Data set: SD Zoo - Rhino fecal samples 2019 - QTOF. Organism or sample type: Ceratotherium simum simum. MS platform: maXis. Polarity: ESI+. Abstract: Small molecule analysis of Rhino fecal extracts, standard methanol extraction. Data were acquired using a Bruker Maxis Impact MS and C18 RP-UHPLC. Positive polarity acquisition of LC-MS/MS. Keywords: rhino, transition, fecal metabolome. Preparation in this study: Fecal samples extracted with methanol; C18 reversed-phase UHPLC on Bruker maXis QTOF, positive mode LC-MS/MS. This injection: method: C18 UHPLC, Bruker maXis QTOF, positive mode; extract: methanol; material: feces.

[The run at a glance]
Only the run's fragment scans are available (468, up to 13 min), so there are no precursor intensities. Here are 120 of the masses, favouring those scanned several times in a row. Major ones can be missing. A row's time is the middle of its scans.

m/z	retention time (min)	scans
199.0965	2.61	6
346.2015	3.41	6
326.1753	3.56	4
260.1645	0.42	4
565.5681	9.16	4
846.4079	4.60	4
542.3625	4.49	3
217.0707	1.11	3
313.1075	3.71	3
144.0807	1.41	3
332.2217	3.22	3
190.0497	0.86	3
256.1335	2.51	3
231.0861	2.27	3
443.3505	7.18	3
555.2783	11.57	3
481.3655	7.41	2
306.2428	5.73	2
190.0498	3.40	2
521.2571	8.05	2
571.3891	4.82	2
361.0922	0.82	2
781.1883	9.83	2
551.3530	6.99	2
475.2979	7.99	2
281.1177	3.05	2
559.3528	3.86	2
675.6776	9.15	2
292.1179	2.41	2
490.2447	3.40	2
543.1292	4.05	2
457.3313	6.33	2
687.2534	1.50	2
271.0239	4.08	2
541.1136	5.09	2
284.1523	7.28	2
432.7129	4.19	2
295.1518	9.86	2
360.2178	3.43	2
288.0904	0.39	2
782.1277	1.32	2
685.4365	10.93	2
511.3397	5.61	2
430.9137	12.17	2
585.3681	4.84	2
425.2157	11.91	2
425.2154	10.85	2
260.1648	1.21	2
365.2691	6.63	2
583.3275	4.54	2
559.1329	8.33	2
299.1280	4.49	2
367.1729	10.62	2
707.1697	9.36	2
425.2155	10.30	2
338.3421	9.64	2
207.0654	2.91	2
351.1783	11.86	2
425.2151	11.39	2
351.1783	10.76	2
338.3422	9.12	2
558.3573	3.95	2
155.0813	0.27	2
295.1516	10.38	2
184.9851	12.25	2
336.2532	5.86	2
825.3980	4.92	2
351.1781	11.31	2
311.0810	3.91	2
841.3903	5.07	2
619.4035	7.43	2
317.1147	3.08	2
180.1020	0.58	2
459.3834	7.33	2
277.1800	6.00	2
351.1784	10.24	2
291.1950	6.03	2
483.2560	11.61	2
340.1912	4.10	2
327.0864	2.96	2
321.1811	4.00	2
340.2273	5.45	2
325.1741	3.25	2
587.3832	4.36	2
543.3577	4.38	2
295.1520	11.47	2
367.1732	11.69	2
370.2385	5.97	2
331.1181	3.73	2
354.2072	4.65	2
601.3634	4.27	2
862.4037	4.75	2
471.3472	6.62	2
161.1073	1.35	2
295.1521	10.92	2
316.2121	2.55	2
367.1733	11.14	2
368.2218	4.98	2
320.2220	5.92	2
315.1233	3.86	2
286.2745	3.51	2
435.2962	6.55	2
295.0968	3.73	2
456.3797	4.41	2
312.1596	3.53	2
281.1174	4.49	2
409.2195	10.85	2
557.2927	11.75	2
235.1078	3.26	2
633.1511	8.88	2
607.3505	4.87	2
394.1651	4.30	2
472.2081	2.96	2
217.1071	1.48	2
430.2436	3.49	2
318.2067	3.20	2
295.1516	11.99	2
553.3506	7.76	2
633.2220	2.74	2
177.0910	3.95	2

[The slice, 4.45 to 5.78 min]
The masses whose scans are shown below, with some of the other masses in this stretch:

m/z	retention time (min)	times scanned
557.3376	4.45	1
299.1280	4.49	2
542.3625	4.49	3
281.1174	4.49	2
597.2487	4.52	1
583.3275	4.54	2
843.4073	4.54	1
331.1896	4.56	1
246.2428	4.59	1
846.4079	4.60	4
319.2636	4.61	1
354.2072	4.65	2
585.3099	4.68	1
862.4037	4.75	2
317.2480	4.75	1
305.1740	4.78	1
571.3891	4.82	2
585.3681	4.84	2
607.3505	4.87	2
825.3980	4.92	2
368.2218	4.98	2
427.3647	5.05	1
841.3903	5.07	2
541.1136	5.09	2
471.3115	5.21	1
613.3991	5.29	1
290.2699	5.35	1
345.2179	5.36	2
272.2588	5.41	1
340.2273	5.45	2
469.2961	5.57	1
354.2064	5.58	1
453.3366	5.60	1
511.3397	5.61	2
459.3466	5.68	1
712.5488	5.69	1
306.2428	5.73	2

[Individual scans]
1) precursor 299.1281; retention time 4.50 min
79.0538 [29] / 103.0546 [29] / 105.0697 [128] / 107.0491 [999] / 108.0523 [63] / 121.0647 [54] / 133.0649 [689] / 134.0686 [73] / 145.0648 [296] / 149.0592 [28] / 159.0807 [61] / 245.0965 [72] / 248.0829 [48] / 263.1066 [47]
C18H18O4, seen as [M+H]+. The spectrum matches Enterolactone, O=C1OCC(Cc2cccc(O)c2)C1Cc1cccc(O)c1 (MSI level 2). Stereochemistry is not determined.
Assigned peaks:
  79.0538 = C6H7+
  103.0546 = C8H7+
  105.0697 = C8H9+
  107.0491 = C7H7O+ (*Cc1cccc(O)c1)
  121.0647 = C8H9O+
  133.0649 = C9H9O+
  145.0648 = C10H9O+
  149.0592 = C9H9O2+
  159.0807 = C11H11O+
  245.0965 = C18H13O+

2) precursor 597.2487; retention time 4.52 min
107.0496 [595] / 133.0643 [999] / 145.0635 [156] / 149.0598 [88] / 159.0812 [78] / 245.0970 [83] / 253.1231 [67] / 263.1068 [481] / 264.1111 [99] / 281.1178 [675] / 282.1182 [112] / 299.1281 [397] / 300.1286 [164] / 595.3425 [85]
Elutes with scan 1, and the two masses fit one molecule, C18H18O4, as [M+H]+ there and [2M+H]+ here. That would make the ion C36H37O8+.
Assigned peaks:
  107.0496 = C7H7O+
  133.0643 = C9H9O+
  149.0598 = C9H9O2+
  159.0812 = C11H11O+
  245.0970 = C18H13O+
  253.1231 = C17H17O2+
  263.1068 = C18H15O2+
  281.1178 = C18H17O3+
  299.1281 = C18H19O4+

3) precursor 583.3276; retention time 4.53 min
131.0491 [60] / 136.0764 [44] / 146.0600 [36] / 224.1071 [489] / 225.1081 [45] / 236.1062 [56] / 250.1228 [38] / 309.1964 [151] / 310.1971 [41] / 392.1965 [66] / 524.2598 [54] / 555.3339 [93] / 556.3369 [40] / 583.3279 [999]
Likely formula C35H42N4O4 ([M+H]+, ion C35H43N4O4+). (p = 0.83). Likely class: Carboxylic acids and derivatives.
Assigned peaks:
  131.0491 = C9H7O+
  136.0764 = C8H10NO+
  146.0600 = C9H8NO+
  224.1071 = C15H14NO+
  236.1062 = C16H14NO+
  250.1228 = C17H16NO+
  309.1964 = C20H25N2O+
  392.1965 = C23H26N3O3+
  555.3339 = C34H43N4O3+
  583.3279 = C35H43N4O4+ precursor

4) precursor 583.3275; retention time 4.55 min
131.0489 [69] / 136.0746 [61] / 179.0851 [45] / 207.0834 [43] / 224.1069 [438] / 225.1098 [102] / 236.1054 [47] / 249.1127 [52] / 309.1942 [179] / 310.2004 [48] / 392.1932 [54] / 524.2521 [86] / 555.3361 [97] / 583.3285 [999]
Likely formula C35H42N4O4 ([M+H]+, ion C35H43N4O4+). (p = 0.80). Likely class: Carboxylic acids and derivatives. A better scan would help confirm this.
Assigned peaks:
  131.0489 = C9H7O+
  136.0746 = C6H8N4+•
  179.0851 = C14H11+
  224.1069 = C15H14NO+
  309.1942 = C17H27NO4+•
  524.2521 = C32H34N3O4+
  555.3361 = C34H43N4O3+
  583.3285 = C35H43N4O4+ precursor

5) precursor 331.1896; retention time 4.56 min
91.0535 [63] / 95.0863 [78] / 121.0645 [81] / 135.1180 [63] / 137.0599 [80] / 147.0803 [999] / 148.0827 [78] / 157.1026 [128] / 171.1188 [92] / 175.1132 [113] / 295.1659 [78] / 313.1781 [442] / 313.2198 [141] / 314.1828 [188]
Likely formula C20H26O4 ([M+H]+, ion C20H27O4+).

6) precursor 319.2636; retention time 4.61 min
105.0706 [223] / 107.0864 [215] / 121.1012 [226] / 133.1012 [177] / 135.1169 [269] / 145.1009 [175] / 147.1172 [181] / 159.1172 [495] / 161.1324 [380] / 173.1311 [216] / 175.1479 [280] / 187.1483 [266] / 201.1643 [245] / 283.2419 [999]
[M+H]+ of C21H34O2; a weak lead is 3alpha-hydroxy-5alpha-pregnan-20-one, CC(=O)C1CCC2C3CCC4CC(O)CCC4(C)C3CCC12C or something close to it. (p = 0.51).
Assigned peaks:
  105.0706 = C8H9+
  107.0864 = C8H11+
  121.1012 = C9H13+
  133.1012 = C10H13+
  135.1169 = C10H15+
  145.1009 = C11H13+
  147.1172 = C11H15+
  159.1172 = C12H15+
  161.1324 = C12H17+
  175.1479 = C13H19+
  187.1483 = C14H19+
  201.1643 = C15H21+
  283.2419 = C21H31+
Structure candidates for C21H34O2 [M+H]+, most likely first:
  3alpha-hydroxy-5alpha-pregnan-20-one, CC(=O)C1CCC2C3CCC4CC(O)CCC4(C)C3CCC12C (0.16)
  CC(=O)C1CCC2C3CCC4CC(C)(O)CCC4C3CCC12C (0.06)
  CC(=O)C1CCC2C3CCC4(C)CC(O)CCC4C3CCC12C (0.04)
  CC=C1CCC2C3CCC4CC(O)CCC4(C)C3C(O)CC12C (0.03)
  other (0.71)

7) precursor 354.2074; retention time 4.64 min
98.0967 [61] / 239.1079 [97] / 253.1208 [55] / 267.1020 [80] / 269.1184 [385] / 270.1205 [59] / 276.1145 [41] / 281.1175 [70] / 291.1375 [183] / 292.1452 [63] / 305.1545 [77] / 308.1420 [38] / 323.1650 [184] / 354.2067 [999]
Ion formula C22H28NO3+; adduct and structure open. (p = 1.00).
Assigned peaks:
  98.0967 = C6H12N+
  239.1079 = C16H15O2+
  267.1020 = C17H15O3+
  269.1184 = C17H17O3+
  276.1145 = C19H16O2+•
  281.1175 = C18H17O3+
  291.1375 = C20H19O2+
  292.1452 = C20H20O2+•
  305.1545 = C21H21O2+
  323.1650 = C21H23O3+
  354.2067 = C22H28NO3+ precursor

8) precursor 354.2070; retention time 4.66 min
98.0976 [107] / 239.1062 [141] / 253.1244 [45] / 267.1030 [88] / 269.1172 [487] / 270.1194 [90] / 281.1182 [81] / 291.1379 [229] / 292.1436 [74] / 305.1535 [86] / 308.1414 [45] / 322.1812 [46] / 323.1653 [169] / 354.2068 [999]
Ion formula C22H28NO3+; adduct and structure open. (p = 1.00).
Assigned peaks:
  239.1062 = C16H15O2+
  267.1030 = C17H15O3+
  269.1172 = C17H17O3+
  281.1182 = C18H17O3+
  291.1379 = C20H19O2+
  305.1535 = C21H21O2+
  322.1812 = C21H24NO2+
  323.1653 = C21H23O3+
  354.2068 = C22H28NO3+ precursor

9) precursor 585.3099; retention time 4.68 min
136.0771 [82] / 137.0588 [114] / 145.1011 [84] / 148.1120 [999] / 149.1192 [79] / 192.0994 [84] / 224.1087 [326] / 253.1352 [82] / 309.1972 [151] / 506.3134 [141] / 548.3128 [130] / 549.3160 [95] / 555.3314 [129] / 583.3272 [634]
By mass alone: 148.1120 C10H14N+, 145.1011 C11H13+.

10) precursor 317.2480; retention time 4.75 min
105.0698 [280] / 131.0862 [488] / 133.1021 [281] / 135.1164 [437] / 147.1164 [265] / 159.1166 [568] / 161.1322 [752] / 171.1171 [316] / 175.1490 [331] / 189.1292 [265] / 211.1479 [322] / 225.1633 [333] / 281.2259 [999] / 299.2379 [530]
Tentatively pregnenolone, CC(=O)C1CCC2C3CC=C4CC(O)CCC4(C)C3CCC12C (C21H32O2, [M+H]+). (p = 0.50). Likely class: Steroids and steroid derivatives.
Assigned peaks:
  105.0698 = C8H9+
  131.0862 = C10H11+
  133.1021 = C10H13+
  135.1164 = C10H15+
  147.1164 = C11H15+
  159.1166 = C12H15+
  161.1322 = C12H17+
  171.1171 = C13H15+
  175.1490 = C13H19+
  281.2259 = C21H29+
  299.2379 = C21H31O+
Structure candidates for C21H32O2 [M+H]+, most likely first:
  pregnenolone, CC(=O)C1CCC2C3CC=C4CC(O)CCC4(C)C3CCC12C (0.50)
  CC(=O)C1CCC2C3CC=C4CCCC(O)C4(C)C3CCC12C (0.05)
  other (0.45)

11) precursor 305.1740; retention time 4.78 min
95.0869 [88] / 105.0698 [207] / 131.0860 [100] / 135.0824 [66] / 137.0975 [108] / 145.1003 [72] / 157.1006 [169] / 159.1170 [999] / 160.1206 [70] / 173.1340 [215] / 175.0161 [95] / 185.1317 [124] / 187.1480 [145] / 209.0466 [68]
Best ion formula, uncertain: C18H25O4+. (p = 0.80).
Assigned peaks:
  105.0698 = C8H9+
  131.0860 = C10H11+
  145.1003 = C11H13+
  157.1006 = C12H13+
  159.1170 = C12H15+
  185.1317 = C14H17+
  187.1480 = C14H19+

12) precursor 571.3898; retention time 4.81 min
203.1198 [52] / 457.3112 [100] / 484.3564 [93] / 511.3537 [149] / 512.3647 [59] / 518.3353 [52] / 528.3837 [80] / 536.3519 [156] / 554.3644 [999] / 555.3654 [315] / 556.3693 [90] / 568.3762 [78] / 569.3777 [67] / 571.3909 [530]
Losses from the precursor: NH3 to 554.3644, H2O + NH3 to 536.3519.

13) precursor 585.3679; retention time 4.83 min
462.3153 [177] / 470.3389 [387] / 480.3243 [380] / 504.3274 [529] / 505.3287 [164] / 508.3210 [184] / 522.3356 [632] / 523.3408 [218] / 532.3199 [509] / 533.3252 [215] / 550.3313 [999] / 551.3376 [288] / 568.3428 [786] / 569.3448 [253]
Candidate ion formulas, none certain: C30H54N2O7P+ 0.39. Losses from the precursor: NH3 to 568.3428, H2O + NH3 to 550.3313.

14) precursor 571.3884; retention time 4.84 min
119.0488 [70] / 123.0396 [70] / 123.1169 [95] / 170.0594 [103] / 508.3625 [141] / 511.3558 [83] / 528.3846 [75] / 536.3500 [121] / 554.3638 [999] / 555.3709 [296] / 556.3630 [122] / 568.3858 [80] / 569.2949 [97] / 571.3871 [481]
Losses from the precursor: NH3 to 554.3638, H2O + NH3 to 536.3500. By mass alone: 123.1169 C9H15+.

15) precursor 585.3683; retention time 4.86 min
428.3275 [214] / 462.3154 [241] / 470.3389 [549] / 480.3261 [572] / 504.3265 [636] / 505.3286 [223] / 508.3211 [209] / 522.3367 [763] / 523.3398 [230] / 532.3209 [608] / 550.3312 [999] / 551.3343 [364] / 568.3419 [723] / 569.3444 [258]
Candidate ion formulas, none certain: C30H54N2O7P+ 0.34. Losses from the precursor: NH3 to 568.3419, H2O + NH3 to 550.3312.

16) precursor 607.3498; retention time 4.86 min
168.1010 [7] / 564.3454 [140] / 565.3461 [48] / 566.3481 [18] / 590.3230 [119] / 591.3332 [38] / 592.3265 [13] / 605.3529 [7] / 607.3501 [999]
Losses from the precursor: NH3 to 590.3230, HNCO to 564.3454.

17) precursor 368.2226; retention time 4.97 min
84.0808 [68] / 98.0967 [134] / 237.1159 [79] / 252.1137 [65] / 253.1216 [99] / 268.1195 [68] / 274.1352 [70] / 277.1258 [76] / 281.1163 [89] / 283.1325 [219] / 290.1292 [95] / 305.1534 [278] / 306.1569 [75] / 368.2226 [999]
Best ion formula, uncertain: C23H30NO3+. (p = 0.84).
Assigned peaks:
  84.0808 = C5H10N+
  98.0967 = C6H12N+
  237.1159 = C16H15NO+•
  252.1137 = C17H16O2+•
  253.1216 = C17H17O2+
  274.1352 = C20H18O+•
  281.1163 = C18H17O3+
  283.1325 = C18H19O3+
  290.1292 = C20H18O2+•
  305.1534 = C21H21O2+
  368.2226 = C23H30NO3+ precursor
Structure candidates for C23H29NO3 [M+H]+, most likely first:
  Propiverine, CCCOC(C(=O)OC1CCN(C)CC1)(c1ccccc1)c1ccccc1 (0.14)
  Piperundecalidine, O=C(C=CC=CCCCCC=Cc1ccc2c(c1)OCO2)N1CCCCC1 (0.04)
  other (0.82)

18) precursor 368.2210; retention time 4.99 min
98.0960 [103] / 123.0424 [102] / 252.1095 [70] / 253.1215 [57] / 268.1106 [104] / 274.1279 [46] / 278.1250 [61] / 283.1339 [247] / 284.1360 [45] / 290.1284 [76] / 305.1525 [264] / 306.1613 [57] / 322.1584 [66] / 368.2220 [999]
Best ion formula, uncertain: C23H30NO3+. A better scan would help confirm this. (p = 0.78).
Assigned peaks:
  98.0960 = C6H12N+
  253.1215 = C17H17O2+
  268.1106 = C17H16O3+•
  283.1339 = C18H19O3+
  305.1525 = C21H21O2+
  306.1613 = C21H22O2+•
  368.2220 = C23H30NO3+ precursor

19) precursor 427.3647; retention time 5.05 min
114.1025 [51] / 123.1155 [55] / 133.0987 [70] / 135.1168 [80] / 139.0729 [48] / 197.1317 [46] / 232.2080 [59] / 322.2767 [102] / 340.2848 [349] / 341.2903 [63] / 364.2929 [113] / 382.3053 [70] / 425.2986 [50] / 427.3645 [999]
Losses from the precursor: C2H7N to 382.3053. By mass alone: 135.1168 C10H15+, 114.1025 C5H12N3+.

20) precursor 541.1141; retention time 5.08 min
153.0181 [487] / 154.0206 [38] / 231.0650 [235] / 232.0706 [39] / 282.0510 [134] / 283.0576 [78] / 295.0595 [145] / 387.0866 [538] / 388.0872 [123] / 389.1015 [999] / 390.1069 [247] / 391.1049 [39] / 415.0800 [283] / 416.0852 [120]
C30H20O10, [M+H]+: Volkensiflavone or an isomer (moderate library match). O=C1c2c(O)cc(O)cc2OC(c2ccc(O)cc2)C1c1c(O)cc(O)c2c(=O)cc(-c3ccc(O)cc3)oc12. Compound class: Flavonoids.
Assigned peaks:
  153.0181 = C7H5O4+
  231.0650 = C13H11O4+
  295.0595 = C17H11O5+
  387.0866 = C23H15O6+
  389.1015 = C23H17O6+
  415.0800 = C24H15O7+

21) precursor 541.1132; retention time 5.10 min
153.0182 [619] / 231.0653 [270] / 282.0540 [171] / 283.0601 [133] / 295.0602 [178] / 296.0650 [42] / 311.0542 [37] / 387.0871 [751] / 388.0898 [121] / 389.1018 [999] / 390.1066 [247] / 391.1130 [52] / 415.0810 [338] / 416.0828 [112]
Formula C30H20O10, ion [M+H]+. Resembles Volkensiflavone (O=C1c2c(O)cc(O)cc2OC(c2ccc(O)cc2)C1c1c(O)cc(O)c2c(=O)cc(-c3ccc(O)cc3)oc12) but not peak for peak; possibly an isomer. Class: Phenylpropanoids and polyketides > Flavonoids.
Assigned peaks:
  153.0182 = C7H5O4+
  231.0653 = C13H11O4+
  283.0601 = C16H11O5+
  295.0602 = C17H11O5+
  311.0542 = C17H11O6+
  387.0871 = C23H15O6+
  389.1018 = C23H17O6+
  415.0810 = C24H15O7+

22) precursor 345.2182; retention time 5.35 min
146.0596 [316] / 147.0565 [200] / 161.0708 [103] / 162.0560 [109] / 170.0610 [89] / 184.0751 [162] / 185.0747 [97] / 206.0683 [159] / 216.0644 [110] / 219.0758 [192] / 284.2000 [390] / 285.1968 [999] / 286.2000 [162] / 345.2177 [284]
Likely formula C20H28N2O3 ([M+H]+, ion C20H29N2O3+). (p = 0.85).
Assigned peaks:
  146.0596 = C9H8NO+
  161.0708 = C9H9N2O+
  170.0610 = C11H8NO+
  184.0751 = C12H10NO+
  206.0683 = C10H10N2O3+•
  216.0644 = C12H10NO3+
  219.0758 = C11H11N2O3+
  284.2000 = C19H26NO+
  285.1968 = C18H25N2O+
  345.2177 = C20H29N2O3+ precursor

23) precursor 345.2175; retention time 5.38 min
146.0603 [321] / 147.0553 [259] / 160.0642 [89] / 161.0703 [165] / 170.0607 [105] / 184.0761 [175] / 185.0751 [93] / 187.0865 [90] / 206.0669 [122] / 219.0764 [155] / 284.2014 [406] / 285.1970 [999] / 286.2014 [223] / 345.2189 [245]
Likely formula C20H28N2O3 ([M+H]+, ion C20H29N2O3+). (p = 0.85).
Assigned peaks:
  146.0603 = C9H8NO+
  147.0553 = C8H7N2O+
  161.0703 = C9H9N2O+
  170.0607 = C11H8NO+
  184.0761 = C12H10NO+
  187.0865 = C11H11N2O+
  219.0764 = C11H11N2O3+
  284.2014 = C19H26NO+
  285.1970 = C18H25N2O+
  345.2189 = C20H29N2O3+ precursor

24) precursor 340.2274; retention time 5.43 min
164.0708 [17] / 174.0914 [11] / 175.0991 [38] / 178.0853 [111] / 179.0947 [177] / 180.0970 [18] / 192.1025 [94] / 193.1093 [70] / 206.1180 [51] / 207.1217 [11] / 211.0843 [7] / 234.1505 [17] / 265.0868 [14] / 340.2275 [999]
Tentatively COc1c(C)[nH]c2c(c1=O)C(CCCCCc1ccccc1)CCC2 (C22H29NO2, [M+H]+). (p = 0.52).
Assigned peaks:
  164.0708 = C9H10NO2+
  174.0914 = C11H12NO+
  175.0991 = C11H13NO+•
  179.0947 = C10H13NO2+•
  192.1025 = C11H14NO2+
  193.1093 = C11H15NO2+•
  206.1180 = C12H16NO2+
  340.2275 = C22H30NO2+ precursor
Structure candidates for C22H29NO2 [M+H]+, most likely first:
  COc1c(C)[nH]c2c(c1=O)C(CCCCCc1ccccc1)CCC2 (0.52)
  other (0.48)

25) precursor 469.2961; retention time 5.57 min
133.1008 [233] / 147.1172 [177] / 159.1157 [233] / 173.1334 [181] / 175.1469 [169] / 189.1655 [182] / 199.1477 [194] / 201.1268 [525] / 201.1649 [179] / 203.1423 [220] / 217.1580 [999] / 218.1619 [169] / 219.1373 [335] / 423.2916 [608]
Best ion formula, uncertain: C29H41O5+. (p = 0.86).
Assigned peaks:
  133.1008 = C10H13+
  147.1172 = C11H15+
  173.1334 = C13H17+
  199.1477 = C15H19+
  201.1268 = C14H17O+
  203.1423 = C14H19O+
  217.1580 = C15H21O+
  219.1373 = C14H19O2+
  423.2916 = C28H39O3+

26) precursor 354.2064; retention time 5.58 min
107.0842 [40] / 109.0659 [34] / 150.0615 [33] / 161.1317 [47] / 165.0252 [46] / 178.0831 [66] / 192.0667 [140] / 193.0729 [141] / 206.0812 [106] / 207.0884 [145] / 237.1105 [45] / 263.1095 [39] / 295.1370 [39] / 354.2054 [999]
Best ion formula, uncertain: C22H28NO3+.

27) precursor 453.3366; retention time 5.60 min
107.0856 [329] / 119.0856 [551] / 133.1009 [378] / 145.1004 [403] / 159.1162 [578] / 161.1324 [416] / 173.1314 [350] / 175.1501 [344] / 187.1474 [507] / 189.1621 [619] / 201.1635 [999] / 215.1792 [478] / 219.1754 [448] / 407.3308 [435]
Ion formula C30H45O3+; adduct and structure open. (p = 1.00). Likely class: Prenol lipids.
Assigned peaks:
  107.0856 = C8H11+
  119.0856 = C9H11+
  133.1009 = C10H13+
  145.1004 = C11H13+
  159.1162 = C12H15+
  161.1324 = C12H17+
  187.1474 = C14H19+
  201.1635 = C15H21+
  215.1792 = C16H23+
  219.1754 = C15H23O+
  407.3308 = C29H43O+

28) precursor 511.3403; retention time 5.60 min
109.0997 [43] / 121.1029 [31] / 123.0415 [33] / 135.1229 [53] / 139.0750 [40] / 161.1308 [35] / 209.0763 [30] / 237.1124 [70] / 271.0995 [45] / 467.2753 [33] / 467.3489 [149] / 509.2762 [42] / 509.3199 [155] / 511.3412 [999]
Likely formula C30H48O5 ([M+Na]+, ion C30H48NaO5+).

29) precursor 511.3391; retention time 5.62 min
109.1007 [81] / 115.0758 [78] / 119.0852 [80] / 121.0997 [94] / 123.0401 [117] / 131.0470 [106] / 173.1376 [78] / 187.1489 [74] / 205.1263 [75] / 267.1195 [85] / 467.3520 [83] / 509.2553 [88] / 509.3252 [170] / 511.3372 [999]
Best ion formula, uncertain: C30H48NaO5+. (p = 0.80).
Assigned peaks:
  109.1007 = C8H13+
  115.0758 = C6H11O2+
  119.0852 = C9H11+
  131.0470 = C7H8NaO+
  187.1489 = C14H19+
  267.1195 = C12H20NaO5+
  467.3520 = C29H48NaO3+
  511.3372 = C30H48NaO5+ precursor

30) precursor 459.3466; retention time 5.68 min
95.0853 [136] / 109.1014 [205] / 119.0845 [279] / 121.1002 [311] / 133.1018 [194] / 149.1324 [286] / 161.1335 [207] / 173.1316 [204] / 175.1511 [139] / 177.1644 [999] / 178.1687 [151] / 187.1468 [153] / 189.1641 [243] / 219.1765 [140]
Likely formula C29H46O4 ([M+H]+, ion C29H47O4+). (p = 0.91). Likely class: Prenol lipids.
Assigned peaks:
  95.0853 = C7H11+
  109.1014 = C8H13+
  133.1018 = C10H13+
  149.1324 = C11H17+
  161.1335 = C12H17+
  173.1316 = C13H17+
  177.1644 = C13H21+
  189.1641 = C14H21+

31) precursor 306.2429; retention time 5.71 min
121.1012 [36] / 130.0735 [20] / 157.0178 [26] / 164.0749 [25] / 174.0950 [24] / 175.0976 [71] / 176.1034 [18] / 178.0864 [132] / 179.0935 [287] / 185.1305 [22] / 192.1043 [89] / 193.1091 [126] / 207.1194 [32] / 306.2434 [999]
Candidate ion formulas, none certain: C19H32NO2+ 0.52. The first would be C19H31NO2 as [M+H]+. If C19H32NO2+: fragment formulas: 178.0864 C10H12NO2+, 121.1012 C9H13+.

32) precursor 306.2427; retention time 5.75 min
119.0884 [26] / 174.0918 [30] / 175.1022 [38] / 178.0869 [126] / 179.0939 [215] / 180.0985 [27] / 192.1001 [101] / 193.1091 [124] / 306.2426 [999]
Ion formula C19H32NO2+; adduct and structure open. (p = 0.99).
Assigned peaks:
  178.0869 = C10H12NO2+
  179.0939 = C10H13NO2+•
  193.1091 = C11H15NO2+•
  306.2426 = C19H32NO2+ precursor

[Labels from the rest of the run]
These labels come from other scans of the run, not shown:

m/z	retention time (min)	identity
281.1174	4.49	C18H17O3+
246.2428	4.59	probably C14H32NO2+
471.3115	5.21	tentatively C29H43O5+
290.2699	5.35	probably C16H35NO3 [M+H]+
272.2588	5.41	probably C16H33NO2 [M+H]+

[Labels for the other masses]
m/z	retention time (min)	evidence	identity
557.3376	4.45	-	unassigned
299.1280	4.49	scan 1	putatively Enterolactone, C18H18O4 [M+H]+
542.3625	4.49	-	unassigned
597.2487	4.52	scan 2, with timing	probably [2M+H]+ of the molecule that gives 299.1280 (putatively Enterolactone)
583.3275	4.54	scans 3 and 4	probably C35H42N4O4 [M+H]+
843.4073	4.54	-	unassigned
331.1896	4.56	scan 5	probably C20H26O4 [M+H]+
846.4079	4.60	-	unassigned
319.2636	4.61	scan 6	tentatively 3alpha-hydroxy-5alpha-pregnan-20-one or an isomer, C21H34O2 [M+H]+
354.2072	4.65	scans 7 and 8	C22H28NO3+
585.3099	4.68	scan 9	unassigned
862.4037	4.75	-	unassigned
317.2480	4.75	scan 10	tentatively pregnenolone, C21H32O2 [M+H]+
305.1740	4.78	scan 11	tentatively C18H25O4+
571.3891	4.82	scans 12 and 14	unassigned
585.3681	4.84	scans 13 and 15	unassigned
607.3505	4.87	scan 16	unassigned
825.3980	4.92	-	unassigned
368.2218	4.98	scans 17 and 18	tentatively C23H30NO3+
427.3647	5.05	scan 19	unassigned
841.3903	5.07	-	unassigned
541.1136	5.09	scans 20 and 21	tentatively Volkensiflavone or an isomer, C30H20O10 [M+H]+
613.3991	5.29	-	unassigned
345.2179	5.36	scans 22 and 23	probably C20H28N2O3 [M+H]+
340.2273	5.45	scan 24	tentatively COc1c(C)[nH]c2c(c1=O)C(CCCCCc1ccccc1)CCC2, C22H29NO2 [M+H]+
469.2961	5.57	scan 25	tentatively C29H41O5+
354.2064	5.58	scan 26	tentatively C22H28NO3+
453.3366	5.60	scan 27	C30H45O3+
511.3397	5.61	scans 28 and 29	probably C30H48O5 [M+Na]+
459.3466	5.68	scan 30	probably C29H46O4 [M+H]+
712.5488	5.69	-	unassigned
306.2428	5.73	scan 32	C19H32NO2+

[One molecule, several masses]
- At 4.49 min, 2 masses probably come from one molecule, putatively Enterolactone (C18H18O4): 299.1280 [M+H]+ and 597.2487 [2M+H]+.